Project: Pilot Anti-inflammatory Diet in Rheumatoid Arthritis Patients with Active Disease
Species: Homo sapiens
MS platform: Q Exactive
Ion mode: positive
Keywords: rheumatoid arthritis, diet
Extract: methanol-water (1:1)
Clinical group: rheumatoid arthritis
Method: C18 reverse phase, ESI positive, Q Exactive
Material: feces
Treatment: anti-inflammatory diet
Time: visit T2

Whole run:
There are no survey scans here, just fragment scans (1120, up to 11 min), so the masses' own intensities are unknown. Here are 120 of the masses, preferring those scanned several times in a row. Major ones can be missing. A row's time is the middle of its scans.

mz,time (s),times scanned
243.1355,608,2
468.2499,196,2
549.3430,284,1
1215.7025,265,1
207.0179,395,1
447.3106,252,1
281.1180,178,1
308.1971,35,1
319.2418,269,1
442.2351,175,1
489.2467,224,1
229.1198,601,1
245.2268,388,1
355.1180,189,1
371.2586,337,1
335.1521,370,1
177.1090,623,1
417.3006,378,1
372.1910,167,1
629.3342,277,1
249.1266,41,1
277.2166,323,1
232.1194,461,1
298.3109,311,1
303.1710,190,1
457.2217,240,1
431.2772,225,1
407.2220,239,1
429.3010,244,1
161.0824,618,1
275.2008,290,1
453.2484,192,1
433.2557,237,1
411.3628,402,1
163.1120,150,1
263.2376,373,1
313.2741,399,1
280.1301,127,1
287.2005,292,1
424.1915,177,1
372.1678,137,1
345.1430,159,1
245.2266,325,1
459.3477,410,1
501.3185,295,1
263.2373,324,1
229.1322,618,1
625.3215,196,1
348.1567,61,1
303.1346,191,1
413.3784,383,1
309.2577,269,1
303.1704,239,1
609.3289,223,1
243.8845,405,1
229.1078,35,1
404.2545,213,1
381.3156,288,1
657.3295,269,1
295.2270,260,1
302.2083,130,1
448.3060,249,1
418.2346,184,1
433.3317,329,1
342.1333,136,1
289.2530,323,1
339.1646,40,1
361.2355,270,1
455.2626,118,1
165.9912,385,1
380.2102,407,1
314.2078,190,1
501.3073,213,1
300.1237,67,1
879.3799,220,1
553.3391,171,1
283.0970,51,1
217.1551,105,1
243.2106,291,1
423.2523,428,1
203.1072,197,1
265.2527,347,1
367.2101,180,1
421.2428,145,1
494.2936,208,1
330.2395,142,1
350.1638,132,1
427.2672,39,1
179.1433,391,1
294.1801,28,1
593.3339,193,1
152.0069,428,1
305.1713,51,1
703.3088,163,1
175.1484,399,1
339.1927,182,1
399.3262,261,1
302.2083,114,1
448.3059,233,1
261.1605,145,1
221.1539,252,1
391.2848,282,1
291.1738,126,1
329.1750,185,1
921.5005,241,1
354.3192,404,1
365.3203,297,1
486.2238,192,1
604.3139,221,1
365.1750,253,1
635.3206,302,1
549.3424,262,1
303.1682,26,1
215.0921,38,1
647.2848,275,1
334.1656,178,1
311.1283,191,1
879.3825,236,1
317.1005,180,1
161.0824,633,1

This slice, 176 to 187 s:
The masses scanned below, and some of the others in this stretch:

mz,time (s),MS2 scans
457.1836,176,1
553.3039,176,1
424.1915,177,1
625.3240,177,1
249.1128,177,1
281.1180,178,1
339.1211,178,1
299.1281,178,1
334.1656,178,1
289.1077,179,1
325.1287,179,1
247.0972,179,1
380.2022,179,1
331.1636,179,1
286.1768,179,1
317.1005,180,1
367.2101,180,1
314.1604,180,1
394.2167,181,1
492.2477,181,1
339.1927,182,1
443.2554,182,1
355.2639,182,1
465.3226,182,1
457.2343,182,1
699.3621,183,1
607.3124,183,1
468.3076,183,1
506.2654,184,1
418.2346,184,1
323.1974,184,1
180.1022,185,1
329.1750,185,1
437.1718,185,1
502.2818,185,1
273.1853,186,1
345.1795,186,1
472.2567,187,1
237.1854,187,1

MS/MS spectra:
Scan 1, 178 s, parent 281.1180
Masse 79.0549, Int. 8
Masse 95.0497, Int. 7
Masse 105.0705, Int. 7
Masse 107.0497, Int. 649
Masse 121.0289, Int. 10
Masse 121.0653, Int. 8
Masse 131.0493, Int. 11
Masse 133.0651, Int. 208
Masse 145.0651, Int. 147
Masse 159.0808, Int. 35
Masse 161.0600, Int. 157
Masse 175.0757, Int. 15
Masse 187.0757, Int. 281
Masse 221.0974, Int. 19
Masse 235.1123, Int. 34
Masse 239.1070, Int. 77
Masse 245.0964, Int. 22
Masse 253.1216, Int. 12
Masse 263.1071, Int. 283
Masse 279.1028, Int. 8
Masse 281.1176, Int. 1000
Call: Ion formula C18H17O3+; adduct and structure open. (p = 1.00).
Annotated peaks: m/z 107.0497 C7H7O+ | m/z 133.0651 C9H9O+ | m/z 145.0651 C10H9O+ | m/z 159.0808 C11H11O+ | m/z 161.0600 C10H9O2+ | m/z 187.0757 C12H11O2+ | m/z 235.1123 C17H15O+ | m/z 239.1070 C16H15O2+ | m/z 263.1071 C18H15O2+ | m/z 281.1176 precursor

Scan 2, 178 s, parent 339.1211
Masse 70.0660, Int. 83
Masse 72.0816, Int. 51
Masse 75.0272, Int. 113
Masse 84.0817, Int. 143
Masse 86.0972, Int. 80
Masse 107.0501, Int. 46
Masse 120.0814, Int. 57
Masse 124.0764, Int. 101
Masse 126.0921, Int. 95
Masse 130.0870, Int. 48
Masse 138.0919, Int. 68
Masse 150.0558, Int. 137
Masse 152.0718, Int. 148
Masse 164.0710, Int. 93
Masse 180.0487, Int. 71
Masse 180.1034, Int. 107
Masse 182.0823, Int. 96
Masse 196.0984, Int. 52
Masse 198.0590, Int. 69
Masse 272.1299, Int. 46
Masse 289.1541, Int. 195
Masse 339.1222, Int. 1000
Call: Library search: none. No confident formula. Fragments with one fitting formula: 138.0919 C8H12NO+, 130.0870 C6H12NO2+, 126.0921 C7H12NO+, 124.0764 C7H10NO+, 120.0814 C8H10N+, 86.0972 C5H12N+, 84.0817 C5H10N+, 72.0816 C4H10N+, 70.0660 C4H8N+. Commonly read as 120.0814 (phenylalanine immonium), 86.0972 (leucine or isoleucine immonium), 84.0817 (lysine or pipecolate immonium), though other structures fit.

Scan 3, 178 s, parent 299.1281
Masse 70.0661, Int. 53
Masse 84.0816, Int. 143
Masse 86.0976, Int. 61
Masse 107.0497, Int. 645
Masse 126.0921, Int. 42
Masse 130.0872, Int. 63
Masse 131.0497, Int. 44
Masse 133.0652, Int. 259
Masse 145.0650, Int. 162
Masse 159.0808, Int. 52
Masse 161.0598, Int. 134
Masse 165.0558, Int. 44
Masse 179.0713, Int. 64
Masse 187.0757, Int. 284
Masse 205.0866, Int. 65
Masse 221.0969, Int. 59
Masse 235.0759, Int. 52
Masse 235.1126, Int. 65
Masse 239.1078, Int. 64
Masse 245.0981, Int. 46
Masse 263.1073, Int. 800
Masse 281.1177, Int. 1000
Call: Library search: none. No confident formula. Losses from the precursor: H2O to 281.1177, 2 H2O to 263.1073. Fragments with one fitting formula: 130.0872 C6H12NO2+, 107.0497 C7H7O+, 84.0816 C5H10N+.

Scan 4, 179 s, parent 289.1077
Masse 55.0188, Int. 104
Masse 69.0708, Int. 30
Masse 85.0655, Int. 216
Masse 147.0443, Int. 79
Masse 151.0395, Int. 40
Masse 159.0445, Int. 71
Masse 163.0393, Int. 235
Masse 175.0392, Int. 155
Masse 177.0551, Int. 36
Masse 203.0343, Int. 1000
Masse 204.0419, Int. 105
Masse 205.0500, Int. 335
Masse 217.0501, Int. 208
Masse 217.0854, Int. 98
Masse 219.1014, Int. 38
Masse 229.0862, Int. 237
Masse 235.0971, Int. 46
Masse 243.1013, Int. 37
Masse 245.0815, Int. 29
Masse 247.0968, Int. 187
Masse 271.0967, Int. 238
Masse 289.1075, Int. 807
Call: Ion formula C16H17O5+; adduct and structure open. (p = 1.00).
Annotated peaks: m/z 55.0188 C3H3O+ | m/z 85.0655 C5H9O+ | m/z 147.0443 C9H7O2+ | m/z 151.0395 C8H7O3+ | m/z 159.0445 C10H7O2+ | m/z 163.0393 C9H7O3+ | m/z 175.0392 C10H7O3+ | m/z 203.0343 C11H7O4+ | m/z 204.0419 C11H8O4+• | m/z 205.0500 C11H9O4+ | m/z 217.0501 C12H9O4+ | m/z 229.0862 C14H13O3+ | m/z 235.0971 C13H15O4+ | m/z 247.0968 C14H15O4+ | m/z 271.0967 C16H15O4+ | m/z 289.1075 precursor

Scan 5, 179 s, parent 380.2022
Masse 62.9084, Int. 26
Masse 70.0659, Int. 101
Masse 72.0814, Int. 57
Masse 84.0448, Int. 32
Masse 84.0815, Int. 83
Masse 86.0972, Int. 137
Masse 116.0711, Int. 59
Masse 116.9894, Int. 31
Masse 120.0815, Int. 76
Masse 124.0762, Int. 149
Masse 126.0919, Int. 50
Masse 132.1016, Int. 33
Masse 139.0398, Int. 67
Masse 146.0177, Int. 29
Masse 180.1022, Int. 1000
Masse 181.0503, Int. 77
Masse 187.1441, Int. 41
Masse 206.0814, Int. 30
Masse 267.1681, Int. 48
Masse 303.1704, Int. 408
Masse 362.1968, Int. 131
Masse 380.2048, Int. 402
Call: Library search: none. No confident formula. Fragments with one fitting formula: 139.0398 C7H7O3+, 124.0762 C7H10NO+, 120.0815 C8H10N+, 116.0711 C5H10NO2+, 86.0972 C5H12N+, 84.0815 C5H10N+, 72.0814 C4H10N+, 70.0659 C4H8N+.

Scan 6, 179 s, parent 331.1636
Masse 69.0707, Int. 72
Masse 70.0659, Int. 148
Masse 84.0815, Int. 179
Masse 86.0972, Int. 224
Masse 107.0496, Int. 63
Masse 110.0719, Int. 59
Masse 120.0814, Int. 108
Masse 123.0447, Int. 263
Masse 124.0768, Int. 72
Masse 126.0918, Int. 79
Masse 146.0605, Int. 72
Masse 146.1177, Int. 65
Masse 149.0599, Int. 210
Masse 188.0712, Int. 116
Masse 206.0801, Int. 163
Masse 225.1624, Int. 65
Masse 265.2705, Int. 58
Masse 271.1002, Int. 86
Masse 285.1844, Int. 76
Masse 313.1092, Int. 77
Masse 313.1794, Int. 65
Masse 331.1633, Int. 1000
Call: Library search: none. No confident formula. Fragments with one fitting formula: 146.1177 C7H16NO2+, 126.0918 C7H12NO+, 123.0447 C7H7O2+, 120.0814 C8H10N+, 110.0719 C5H8N3+, 107.0496 C7H7O+, 86.0972 C5H12N+, 84.0815 C5H10N+, 70.0659 C4H8N+, 69.0707 C5H9+. Commonly read as 120.0814 (phenylalanine immonium), 110.0719 (histidine immonium), 86.0972 (leucine or isoleucine immonium), though other structures fit.

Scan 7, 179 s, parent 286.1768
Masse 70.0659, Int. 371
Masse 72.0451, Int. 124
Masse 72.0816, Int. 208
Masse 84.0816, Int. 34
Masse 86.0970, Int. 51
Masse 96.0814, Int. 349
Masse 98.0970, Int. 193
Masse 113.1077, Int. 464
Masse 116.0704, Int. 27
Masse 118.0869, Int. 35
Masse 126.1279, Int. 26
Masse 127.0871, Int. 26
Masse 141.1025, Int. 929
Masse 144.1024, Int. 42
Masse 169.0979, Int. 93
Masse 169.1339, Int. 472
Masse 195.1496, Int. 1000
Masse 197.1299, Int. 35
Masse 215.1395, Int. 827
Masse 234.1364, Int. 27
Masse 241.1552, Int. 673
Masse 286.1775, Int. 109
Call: Ion C13H24N3O4+, likely [M+H]+ of C13H23N3O4; structure open. (p = 0.72).
Annotated peaks: m/z 70.0659 C4H8N+ | m/z 72.0451 C3H6NO+ | m/z 72.0816 C4H10N+ | m/z 86.0970 C5H12N+ | m/z 96.0814 C6H10N+ | m/z 98.0970 C6H12N+ | m/z 113.1077 C6H13N2+ | m/z 141.1025 C7H13N2O+ | m/z 144.1024 C7H14NO2+ | m/z 169.0979 C8H13N2O2+ | m/z 169.1339 C9H17N2O+ | m/z 195.1496 C11H19N2O+ | m/z 215.1395 C10H19N2O3+ | m/z 241.1552 C12H21N2O3+ | m/z 286.1775 precursor
Structure candidates for C13H23N3O4 [M+H]+, most likely first: Ala-Pro-Val, CC(N)C(=O)N1CCCC1C(=O)NC(C(=O)O)C(C)C: 0.31 | CC1NC(C)(C)N(CC(=O)NC(C(=O)O)C(C)C)C1=O: 0.03 | something else: 0.66

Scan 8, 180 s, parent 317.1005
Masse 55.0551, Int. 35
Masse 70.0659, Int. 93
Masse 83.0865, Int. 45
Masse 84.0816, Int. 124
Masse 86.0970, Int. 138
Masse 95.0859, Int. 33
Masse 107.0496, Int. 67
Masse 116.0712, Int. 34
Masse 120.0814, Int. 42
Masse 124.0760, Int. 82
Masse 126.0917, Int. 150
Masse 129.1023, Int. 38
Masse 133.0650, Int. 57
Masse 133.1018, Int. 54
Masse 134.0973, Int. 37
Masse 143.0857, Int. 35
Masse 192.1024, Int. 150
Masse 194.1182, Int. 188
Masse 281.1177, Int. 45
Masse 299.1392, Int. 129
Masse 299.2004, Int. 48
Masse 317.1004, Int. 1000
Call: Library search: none. No confident formula. Fragments with one fitting formula: 143.0857 C11H11+, 134.0973 C9H12N+, 133.1018 C10H13+, 129.1023 C6H13N2O+, 126.0917 C7H12NO+, 124.0760 C7H10NO+, 120.0814 C8H10N+, 116.0712 C5H10NO2+, 107.0496 C7H7O+, 95.0859 C7H11+, 86.0970 C5H12N+, 84.0816 C5H10N+, 70.0659 C4H8N+. Commonly read as 120.0814 (phenylalanine immonium), 86.0970 (leucine or isoleucine immonium), 84.0816 (lysine or pipecolate immonium), though other structures fit.

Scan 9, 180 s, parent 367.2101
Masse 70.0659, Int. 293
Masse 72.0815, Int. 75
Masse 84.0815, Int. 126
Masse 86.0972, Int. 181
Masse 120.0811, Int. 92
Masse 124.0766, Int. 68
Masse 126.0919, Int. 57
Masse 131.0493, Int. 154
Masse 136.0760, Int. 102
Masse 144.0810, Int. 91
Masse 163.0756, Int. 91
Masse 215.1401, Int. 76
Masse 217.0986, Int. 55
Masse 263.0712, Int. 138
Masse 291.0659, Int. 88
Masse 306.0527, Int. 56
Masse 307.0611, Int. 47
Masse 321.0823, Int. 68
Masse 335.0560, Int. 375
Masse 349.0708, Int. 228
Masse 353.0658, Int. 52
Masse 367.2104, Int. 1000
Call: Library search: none. No confident formula. Fragments with one fitting formula: 144.0810 C10H10N+, 136.0760 C8H10NO+, 126.0919 C7H12NO+, 124.0766 C7H10NO+, 120.0811 C8H10N+, 86.0972 C5H12N+, 84.0815 C5H10N+, 72.0815 C4H10N+, 70.0659 C4H8N+. Commonly read as 136.0760 (tyrosine immonium), 120.0811 (phenylalanine immonium), 86.0972 (leucine or isoleucine immonium), though other structures fit.

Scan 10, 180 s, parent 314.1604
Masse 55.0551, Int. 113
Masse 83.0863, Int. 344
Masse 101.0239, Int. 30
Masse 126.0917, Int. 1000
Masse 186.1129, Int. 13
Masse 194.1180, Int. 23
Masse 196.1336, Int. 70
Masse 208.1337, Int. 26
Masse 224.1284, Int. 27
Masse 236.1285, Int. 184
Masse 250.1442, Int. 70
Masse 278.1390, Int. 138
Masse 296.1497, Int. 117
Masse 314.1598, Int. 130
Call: Ion formula C15H24NO6+; adduct and structure open. (p = 0.97).
Annotated peaks: m/z 55.0551 C4H7+ | m/z 83.0863 C6H11+ | m/z 126.0917 C7H12NO+ | m/z 196.1336 C11H18NO2+ | m/z 236.1285 C13H18NO3+ | m/z 250.1442 C14H20NO3+ | m/z 278.1390 C15H20NO4+ | m/z 296.1497 C15H22NO5+ | m/z 314.1598 precursor

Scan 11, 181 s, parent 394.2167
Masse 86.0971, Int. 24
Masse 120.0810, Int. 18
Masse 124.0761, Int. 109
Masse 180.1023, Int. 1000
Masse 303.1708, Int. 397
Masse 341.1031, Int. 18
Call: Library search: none. Tentative formulas, best first: C20H32N3O3S+ 0.67. The first would be C20H31N3O3S as [M+H]+. Assuming C20H32N3O3S+: assigned ions: 303.1708 C17H23N2O3+, 180.1023 C10H14NO2+, 124.0761 C7H10NO+.

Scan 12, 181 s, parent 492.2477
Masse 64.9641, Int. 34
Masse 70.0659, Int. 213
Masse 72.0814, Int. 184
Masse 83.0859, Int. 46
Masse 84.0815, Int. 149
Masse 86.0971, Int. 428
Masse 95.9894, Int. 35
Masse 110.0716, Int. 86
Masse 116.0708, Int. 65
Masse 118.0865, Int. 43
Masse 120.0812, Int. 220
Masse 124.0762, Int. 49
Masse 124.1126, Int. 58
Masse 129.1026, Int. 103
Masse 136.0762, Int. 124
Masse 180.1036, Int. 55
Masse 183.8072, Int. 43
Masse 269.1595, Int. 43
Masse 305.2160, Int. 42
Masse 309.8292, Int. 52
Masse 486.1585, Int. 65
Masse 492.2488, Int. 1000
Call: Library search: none. No confident formula. Fragments with one fitting formula: 136.0762 C8H10NO+, 129.1026 C6H13N2O+, 124.1126 C8H14N+, 124.0762 C7H10NO+, 120.0812 C8H10N+, 118.0865 C5H12NO2+, 116.0708 C5H10NO2+, 110.0716 C5H8N3+, 86.0971 C5H12N+, 84.0815 C5H10N+, 83.0859 C6H11+, 72.0814 C4H10N+, 70.0659 C4H8N+. Commonly read as 136.0762 (tyrosine immonium), 120.0812 (phenylalanine immonium), 110.0716 (histidine immonium), though other structures fit.

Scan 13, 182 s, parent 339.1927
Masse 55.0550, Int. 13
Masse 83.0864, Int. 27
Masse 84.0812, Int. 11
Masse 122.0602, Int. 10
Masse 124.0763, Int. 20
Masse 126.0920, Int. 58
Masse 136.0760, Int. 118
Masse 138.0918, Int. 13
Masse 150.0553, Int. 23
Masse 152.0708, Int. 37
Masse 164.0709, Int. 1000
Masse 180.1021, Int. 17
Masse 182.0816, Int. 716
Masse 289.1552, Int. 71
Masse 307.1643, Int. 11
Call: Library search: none. Tentative formulas, best first: C17H27N2O5+ 0.35. Fragments with one fitting formula: 136.0760 C8H10NO+, 126.0920 C7H12NO+.

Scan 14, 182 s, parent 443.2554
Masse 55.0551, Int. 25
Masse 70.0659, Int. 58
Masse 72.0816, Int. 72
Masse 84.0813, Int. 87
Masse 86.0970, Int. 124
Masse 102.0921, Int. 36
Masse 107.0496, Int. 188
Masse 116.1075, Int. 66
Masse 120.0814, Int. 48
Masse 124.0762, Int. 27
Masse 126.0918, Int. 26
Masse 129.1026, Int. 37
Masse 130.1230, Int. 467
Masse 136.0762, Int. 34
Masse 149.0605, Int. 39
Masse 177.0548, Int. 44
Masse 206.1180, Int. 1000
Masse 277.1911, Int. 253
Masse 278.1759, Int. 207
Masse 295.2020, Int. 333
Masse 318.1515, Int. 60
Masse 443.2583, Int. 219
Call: Ion C25H35N2O5+, likely [M+H]+ of C25H34N2O5; structure open. (p = 0.80).
Annotated peaks: m/z 70.0659 C4H8N+ | m/z 72.0816 C4H10N+ | m/z 84.0813 C5H10N+ | m/z 86.0970 C5H12N+ | m/z 107.0496 C7H7O+ | m/z 116.1075 C6H14NO+ | m/z 120.0814 C8H10N+ | m/z 130.1230 C7H16NO+ | m/z 177.0548 C10H9O3+ | m/z 206.1180 C12H16NO2+ | m/z 277.1911 C16H25N2O2+ | m/z 278.1759 C16H24NO3+ | m/z 295.2020 C16H27N2O3+ | m/z 443.2583 precursor
Structure candidates for C25H34N2O5 [M+H]+, most likely first: O=C(CCc1ccc(O)cc1)NCCCN(CCCCO)C(=O)CCc1ccc(O)cc1 (in silico): 0.18 | something else: 0.82

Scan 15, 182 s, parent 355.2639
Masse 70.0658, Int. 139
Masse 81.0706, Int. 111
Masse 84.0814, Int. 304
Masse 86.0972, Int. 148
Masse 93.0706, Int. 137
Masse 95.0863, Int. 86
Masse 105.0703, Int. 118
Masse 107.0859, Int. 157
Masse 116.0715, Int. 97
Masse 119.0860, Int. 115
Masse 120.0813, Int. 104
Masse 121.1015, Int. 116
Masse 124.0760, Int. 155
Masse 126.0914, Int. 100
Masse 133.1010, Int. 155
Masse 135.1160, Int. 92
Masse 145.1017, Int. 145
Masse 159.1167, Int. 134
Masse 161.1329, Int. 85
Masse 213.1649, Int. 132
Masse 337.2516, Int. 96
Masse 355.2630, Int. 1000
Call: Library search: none. No confident formula. Fragments with one fitting formula: 161.1329 C12H17+, 159.1167 C12H15+, 145.1017 C11H13+, 133.1010 C10H13+, 126.0914 C7H12NO+, 124.0760 C7H10NO+, 121.1015 C9H13+, 120.0813 C8H10N+, 119.0860 C9H11+, 116.0715 C5H10NO2+, 107.0859 C8H11+, 105.0703 C8H9+, 95.0863 C7H11+, 93.0706 C7H9+, 86.0972 C5H12N+, 84.0814 C5H10N+, 81.0706 C6H9+, 70.0658 C4H8N+. Commonly read as 120.0813 (phenylalanine immonium), 86.0972 (leucine or isoleucine immonium), 84.0814 (lysine or pipecolate immonium), though other structures fit.

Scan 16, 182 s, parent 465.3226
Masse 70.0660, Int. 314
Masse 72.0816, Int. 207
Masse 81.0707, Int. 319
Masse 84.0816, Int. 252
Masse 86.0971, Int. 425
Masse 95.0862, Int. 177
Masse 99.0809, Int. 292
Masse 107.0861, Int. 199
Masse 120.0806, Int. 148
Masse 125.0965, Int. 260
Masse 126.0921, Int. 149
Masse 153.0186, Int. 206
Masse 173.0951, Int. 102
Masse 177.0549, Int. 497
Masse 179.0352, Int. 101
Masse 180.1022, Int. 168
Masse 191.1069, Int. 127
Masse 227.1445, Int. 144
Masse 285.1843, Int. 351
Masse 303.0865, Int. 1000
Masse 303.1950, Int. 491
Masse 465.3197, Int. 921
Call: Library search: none. No confident formula. Fragments with one fitting formula: 126.0921 C7H12NO+, 125.0965 C8H13O+, 120.0806 C8H10N+, 107.0861 C8H11+, 99.0809 C6H11O+, 95.0862 C7H11+, 86.0971 C5H12N+, 84.0816 C5H10N+, 81.0707 C6H9+, 72.0816 C4H10N+. Commonly read as 86.0971 (leucine or isoleucine immonium), 84.0816 (lysine or pipecolate immonium), though other structures fit.

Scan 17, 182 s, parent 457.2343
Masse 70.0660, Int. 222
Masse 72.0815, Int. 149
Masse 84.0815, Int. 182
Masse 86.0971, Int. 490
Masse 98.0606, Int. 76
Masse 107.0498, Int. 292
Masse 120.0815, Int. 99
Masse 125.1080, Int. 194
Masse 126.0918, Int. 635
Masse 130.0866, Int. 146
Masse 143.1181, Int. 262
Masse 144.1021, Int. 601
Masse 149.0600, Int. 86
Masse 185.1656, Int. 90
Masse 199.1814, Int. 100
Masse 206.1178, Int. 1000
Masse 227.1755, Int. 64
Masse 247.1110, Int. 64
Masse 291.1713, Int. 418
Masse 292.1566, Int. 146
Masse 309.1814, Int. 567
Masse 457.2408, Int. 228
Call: Best ion formula, uncertain: C25H33N2O6+. (p = 0.50).
Annotated peaks: m/z 70.0660 C4H8N+ | m/z 72.0815 C4H10N+ | m/z 84.0815 C5H10N+ | m/z 86.0971 C5H12N+ | m/z 98.0606 C5H8NO+ | m/z 107.0498 C7H7O+ | m/z 120.0815 C8H10N+ | m/z 125.1080 C7H13N2+ | m/z 126.0918 C7H12NO+ | m/z 130.0866 C6H12NO2+ | m/z 143.1181 C7H15N2O+ | m/z 144.1021 C7H14NO2+ | m/z 149.0600 C9H9O2+ | m/z 185.1656 C10H21N2O+ | m/z 199.1814 C11H23N2O+ | m/z 206.1178 C12H16NO2+ | m/z 227.1755 C12H23N2O2+ | m/z 291.1713 C16H23N2O3+ | m/z 309.1814 C16H25N2O4+
Structure candidates for C25H32N2O6 [M+H]+, most likely first: O=C(O)CCCN(CCCNC(=O)CCc1ccc(O)cc1)C(=O)CCc1ccc(O)cc1 (in silico): 0.12 | something else: 0.88

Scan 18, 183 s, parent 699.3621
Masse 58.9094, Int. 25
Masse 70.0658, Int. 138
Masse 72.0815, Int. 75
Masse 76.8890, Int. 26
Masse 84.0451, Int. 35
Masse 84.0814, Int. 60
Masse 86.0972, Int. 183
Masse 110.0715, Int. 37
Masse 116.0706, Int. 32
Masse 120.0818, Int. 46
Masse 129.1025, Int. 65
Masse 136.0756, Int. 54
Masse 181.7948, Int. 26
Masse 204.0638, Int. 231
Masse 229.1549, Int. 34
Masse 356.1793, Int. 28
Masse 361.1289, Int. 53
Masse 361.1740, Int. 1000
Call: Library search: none. Tentative formulas, best first: C40H46F3N6O2+ 0.82. The first would be C40H45F3N6O2 as [M+H]+. Assuming C40H46F3N6O2+: peaks explained: 361.1740 C20H23F2N2O2+, 361.1289 C18H16F3N4O+, 204.0638 C9H9F3NO+, 136.0756 C8H10NO+, 129.1025 C6H13N2O+, 86.0972 C5H12N+, 84.0814 C5H10N+, 72.0815 C4H10N+, 70.0658 C4H8N+.

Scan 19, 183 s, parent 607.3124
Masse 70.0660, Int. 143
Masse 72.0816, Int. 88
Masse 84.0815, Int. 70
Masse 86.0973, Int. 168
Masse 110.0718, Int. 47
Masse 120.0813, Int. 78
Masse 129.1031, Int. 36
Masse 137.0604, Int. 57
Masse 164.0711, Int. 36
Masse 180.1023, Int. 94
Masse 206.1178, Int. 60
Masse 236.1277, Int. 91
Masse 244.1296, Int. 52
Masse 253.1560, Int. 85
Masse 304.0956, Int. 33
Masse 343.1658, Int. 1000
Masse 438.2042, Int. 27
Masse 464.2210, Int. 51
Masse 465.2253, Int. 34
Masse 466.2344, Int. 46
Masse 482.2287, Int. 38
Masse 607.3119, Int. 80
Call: Ion C33H43N4O7+, likely [M+H]+ of C33H42N4O7; structure open. This scan alone may not settle the call. (p = 0.78).
Annotated peaks: m/z 70.0660 C4H8N+ | m/z 72.0816 C4H10N+ | m/z 84.0815 C5H10N+ | m/z 86.0973 C5H12N+ | m/z 110.0718 C5H8N3+ | m/z 120.0813 C8H10N+ | m/z 137.0604 C8H9O2+ | m/z 180.1023 C10H14NO2+ | m/z 206.1178 C12H16NO2+ | m/z 244.1296 C10H18N3O4+ | m/z 253.1560 C13H21N2O3+ | m/z 343.1658 C19H23N2O4+ | m/z 466.2344 C26H32N3O5+ | m/z 607.3119 precursor

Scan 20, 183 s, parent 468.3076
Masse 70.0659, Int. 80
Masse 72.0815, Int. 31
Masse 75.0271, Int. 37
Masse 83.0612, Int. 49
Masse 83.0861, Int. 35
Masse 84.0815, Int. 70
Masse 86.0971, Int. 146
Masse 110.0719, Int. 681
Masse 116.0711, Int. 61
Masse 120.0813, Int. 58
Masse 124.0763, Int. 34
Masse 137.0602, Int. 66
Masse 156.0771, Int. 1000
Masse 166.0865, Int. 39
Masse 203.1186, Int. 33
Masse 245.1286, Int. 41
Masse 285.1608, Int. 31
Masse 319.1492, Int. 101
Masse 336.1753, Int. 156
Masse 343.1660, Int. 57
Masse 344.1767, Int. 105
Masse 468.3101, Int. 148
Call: Ion C24H42N3O6+, likely [M+H]+ of C24H41N3O6; structure open. This scan alone may not settle the call. (p = 0.81).
Annotated peaks: m/z 70.0659 C4H8N+ | m/z 83.0612 C4H7N2+ | m/z 84.0815 C5H10N+ | m/z 86.0971 C5H12N+ | m/z 110.0719 C5H8N3+ | m/z 116.0711 C5H10NO2+ | m/z 120.0813 C8H10N+ | m/z 137.0602 C8H9O2+ | m/z 156.0771 C6H10N3O2+ | m/z 245.1286 C14H17N2O2+ | m/z 468.3101 precursor

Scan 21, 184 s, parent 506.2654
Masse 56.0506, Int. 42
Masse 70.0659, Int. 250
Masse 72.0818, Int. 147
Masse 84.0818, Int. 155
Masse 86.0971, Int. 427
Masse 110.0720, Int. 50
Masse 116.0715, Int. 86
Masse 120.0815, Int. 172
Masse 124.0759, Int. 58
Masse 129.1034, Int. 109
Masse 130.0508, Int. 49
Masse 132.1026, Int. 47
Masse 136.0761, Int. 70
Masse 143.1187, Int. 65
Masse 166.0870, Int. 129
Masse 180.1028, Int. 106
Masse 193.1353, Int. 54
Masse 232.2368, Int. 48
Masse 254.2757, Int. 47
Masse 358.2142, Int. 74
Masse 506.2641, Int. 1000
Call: Elutes with scan 20, and together they fit one molecule, C24H41N3O6, as [M+H]+ there and [M+K]+ here. Without that clue: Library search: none. Tentative formulas, best first: C29H36N3O5+ 0.21. Fragments with one fitting formula: 166.0870 C9H12NO2+, 143.1187 C7H15N2O+, 136.0761 C8H10NO+, 132.1026 C6H14NO2+, 130.0508 C5H8NO3+, 124.0759 C7H10NO+, 120.0815 C8H10N+, 116.0715 C5H10NO2+, 86.0971 C5H12N+, 70.0659 C4H8N+. Commonly read as 136.0761 (tyrosine immonium), 120.0815 (phenylalanine immonium), 86.0971 (leucine or isoleucine immonium), though other structures fit.

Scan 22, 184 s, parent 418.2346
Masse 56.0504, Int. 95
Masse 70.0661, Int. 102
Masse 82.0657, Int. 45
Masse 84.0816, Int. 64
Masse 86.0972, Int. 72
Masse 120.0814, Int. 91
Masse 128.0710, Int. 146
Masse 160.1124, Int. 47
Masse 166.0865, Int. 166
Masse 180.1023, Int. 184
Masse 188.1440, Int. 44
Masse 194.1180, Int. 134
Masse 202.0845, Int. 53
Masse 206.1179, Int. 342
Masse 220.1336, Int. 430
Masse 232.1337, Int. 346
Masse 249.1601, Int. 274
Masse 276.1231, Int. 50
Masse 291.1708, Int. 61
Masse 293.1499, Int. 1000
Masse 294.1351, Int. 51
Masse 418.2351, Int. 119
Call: Best ion formula, uncertain: C22H32N3O5+. (p = 0.56).
Annotated peaks: m/z 56.0504 C3H6N+ | m/z 70.0661 C4H8N+ | m/z 82.0657 C5H8N+ | m/z 84.0816 C5H10N+ | m/z 86.0972 C5H12N+ | m/z 120.0814 C8H10N+ | m/z 128.0710 C6H10NO2+ | m/z 160.1124 C11H14N+ | m/z 166.0865 C9H12NO2+ | m/z 180.1023 C10H14NO2+ | m/z 188.1440 C13H18N+ | m/z 194.1180 C11H16NO2+ | m/z 206.1179 C12H16NO2+ | m/z 220.1336 C13H18NO2+ | m/z 232.1337 C14H18NO2+ | m/z 249.1601 C14H21N2O2+ | m/z 276.1231 C15H18NO4+ | m/z 291.1708 C16H23N2O3+ | m/z 293.1499 C15H21N2O4+ | m/z 294.1351 C15H20NO5+ | m/z 418.2351 precursor

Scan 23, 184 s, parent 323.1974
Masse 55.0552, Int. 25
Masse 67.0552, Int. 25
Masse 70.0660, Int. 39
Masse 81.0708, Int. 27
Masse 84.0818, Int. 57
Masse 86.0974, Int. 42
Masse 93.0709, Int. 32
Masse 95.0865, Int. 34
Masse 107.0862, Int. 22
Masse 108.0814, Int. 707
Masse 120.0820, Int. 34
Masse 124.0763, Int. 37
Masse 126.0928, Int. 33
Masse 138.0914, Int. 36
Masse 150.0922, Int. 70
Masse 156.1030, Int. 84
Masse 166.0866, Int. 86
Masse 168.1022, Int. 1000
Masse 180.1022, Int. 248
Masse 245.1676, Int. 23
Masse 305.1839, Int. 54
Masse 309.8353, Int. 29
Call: Best ion formula, uncertain: C17H27N2O4+. (p = 0.64).
Annotated peaks: m/z 84.0818 C5H10N+ | m/z 86.0974 C5H12N+ | m/z 108.0814 C7H10N+ | m/z 150.0922 C9H12NO+ | m/z 156.1030 C8H14NO2+ | m/z 166.0866 C9H12NO2+ | m/z 168.1022 C9H14NO2+ | m/z 180.1022 C10H14NO2+

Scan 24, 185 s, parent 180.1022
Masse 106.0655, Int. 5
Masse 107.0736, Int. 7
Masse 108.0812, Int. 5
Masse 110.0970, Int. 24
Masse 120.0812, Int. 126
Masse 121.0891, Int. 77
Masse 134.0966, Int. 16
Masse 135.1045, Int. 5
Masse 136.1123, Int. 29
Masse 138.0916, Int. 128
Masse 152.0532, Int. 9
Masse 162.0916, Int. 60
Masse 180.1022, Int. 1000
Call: Ion formula C10H14NO2+; adduct and structure open. (p = 0.99).
Annotated peaks: m/z 110.0970 C7H12N+ | m/z 120.0812 C8H10N+ | m/z 121.0891 C8H11N+• | m/z 134.0966 C9H12N+ | m/z 136.1123 C9H14N+ | m/z 138.0916 C8H12NO+ | m/z 162.0916 C10H12NO+ | m/z 180.1022 precursor

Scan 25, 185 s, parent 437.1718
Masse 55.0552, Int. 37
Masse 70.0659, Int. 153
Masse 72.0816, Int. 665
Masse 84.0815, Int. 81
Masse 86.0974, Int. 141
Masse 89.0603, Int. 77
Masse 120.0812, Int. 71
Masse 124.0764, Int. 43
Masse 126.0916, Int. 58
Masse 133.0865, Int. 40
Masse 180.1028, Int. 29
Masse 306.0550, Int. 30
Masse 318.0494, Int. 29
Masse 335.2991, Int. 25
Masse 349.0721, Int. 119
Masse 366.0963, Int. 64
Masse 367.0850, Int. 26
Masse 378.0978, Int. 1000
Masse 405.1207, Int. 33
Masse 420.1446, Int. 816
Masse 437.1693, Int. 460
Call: Best ion formula, uncertain: C24H25N2O6+. (p = 0.82).
Annotated peaks: m/z 70.0659 C4H8N+ | m/z 72.0816 C4H10N+ | m/z 84.0815 C5H10N+ | m/z 86.0974 C5H12N+ | m/z 120.0812 C8H10N+ | m/z 124.0764 C7H10NO+ | m/z 126.0916 C7H12NO+ | m/z 349.0721 C20H13O6+ | m/z 378.0978 C21H16NO6+ | m/z 420.1446 C24H22NO6+ | m/z 437.1693 precursor

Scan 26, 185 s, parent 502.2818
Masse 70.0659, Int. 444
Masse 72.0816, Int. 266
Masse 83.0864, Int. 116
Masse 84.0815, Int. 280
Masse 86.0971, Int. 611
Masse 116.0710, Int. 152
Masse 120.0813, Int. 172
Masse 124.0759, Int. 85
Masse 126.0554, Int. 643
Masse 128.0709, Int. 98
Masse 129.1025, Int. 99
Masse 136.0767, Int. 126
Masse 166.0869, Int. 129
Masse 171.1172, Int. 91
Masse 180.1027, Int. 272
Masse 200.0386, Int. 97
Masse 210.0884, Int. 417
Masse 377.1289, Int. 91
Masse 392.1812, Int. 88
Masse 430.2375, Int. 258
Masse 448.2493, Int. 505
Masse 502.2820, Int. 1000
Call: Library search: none. Tentative formulas, best first: C29H36N5O3+ 0.08. Fragments with one fitting formula: 171.1172 C13H15+, 136.0767 C8H10NO+, 129.1025 C6H13N2O+, 128.0709 C6H10NO2+, 126.0554 C6H8NO2+, 124.0759 C7H10NO+, 120.0813 C8H10N+, 116.0710 C5H10NO2+, 86.0971 C5H12N+, 84.0815 C5H10N+, 83.0864 C6H11+, 72.0816 C4H10N+, 70.0659 C4H8N+. Commonly read as 136.0767 (tyrosine immonium), 120.0813 (phenylalanine immonium), 86.0971 (leucine or isoleucine immonium), though other structures fit.

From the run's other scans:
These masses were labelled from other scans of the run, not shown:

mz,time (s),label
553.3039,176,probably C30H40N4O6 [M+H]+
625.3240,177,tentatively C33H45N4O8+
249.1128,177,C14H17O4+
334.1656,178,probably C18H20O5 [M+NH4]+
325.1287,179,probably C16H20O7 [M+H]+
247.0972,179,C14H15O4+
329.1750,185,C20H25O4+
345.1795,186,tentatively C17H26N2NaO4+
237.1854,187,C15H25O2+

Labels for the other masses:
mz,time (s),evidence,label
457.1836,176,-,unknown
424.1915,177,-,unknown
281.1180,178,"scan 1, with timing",probably [M+H-2H2O]+ of the molecule that gives 334.1656 (C18H20O5)
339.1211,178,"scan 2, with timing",probably [M+Na]+ of the molecule that gives 334.1656 (C18H20O5)
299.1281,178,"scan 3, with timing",probably [M+H-H2O]+ of the molecule that gives 334.1656 (C18H20O5)
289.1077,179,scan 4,C16H17O5+
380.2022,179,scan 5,unknown
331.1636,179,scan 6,unknown
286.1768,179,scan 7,probably C13H23N3O4 [M+H]+
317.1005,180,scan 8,unknown
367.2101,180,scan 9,unknown
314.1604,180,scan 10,C15H24NO6+
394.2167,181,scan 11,unknown
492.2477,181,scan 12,unknown
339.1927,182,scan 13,unknown
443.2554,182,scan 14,probably C25H34N2O5 [M+H]+
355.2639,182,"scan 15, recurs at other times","unknown (perhaps background, or a peak's tail)"
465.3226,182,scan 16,unknown
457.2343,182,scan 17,tentatively C25H33N2O6+
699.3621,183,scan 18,unknown
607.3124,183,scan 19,probably C33H42N4O7 [M+H]+
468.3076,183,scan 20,probably C24H41N3O6 [M+H]+
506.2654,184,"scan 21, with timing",probably [M+K]+ of the molecule that gives 468.3076 (C24H41N3O6)
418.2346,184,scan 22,tentatively C22H32N3O5+
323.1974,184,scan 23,tentatively C17H27N2O4+
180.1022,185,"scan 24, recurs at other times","C10H14NO2+ (perhaps background, or a peak's tail)"
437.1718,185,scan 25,tentatively C24H25N2O6+
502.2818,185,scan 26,unknown
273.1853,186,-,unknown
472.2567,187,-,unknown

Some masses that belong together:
- At 178 s, 4 masses probably come from one molecule, C18H20O5: 334.1656 [M+NH4]+, 339.1211 [M+Na]+, 299.1281 [M+H-H2O]+ and 281.1180 [M+H-2H2O]+.
- At 183 s, 2 masses probably come from one molecule, C24H41N3O6: 468.3076 [M+H]+ and 506.2654 [M+K]+.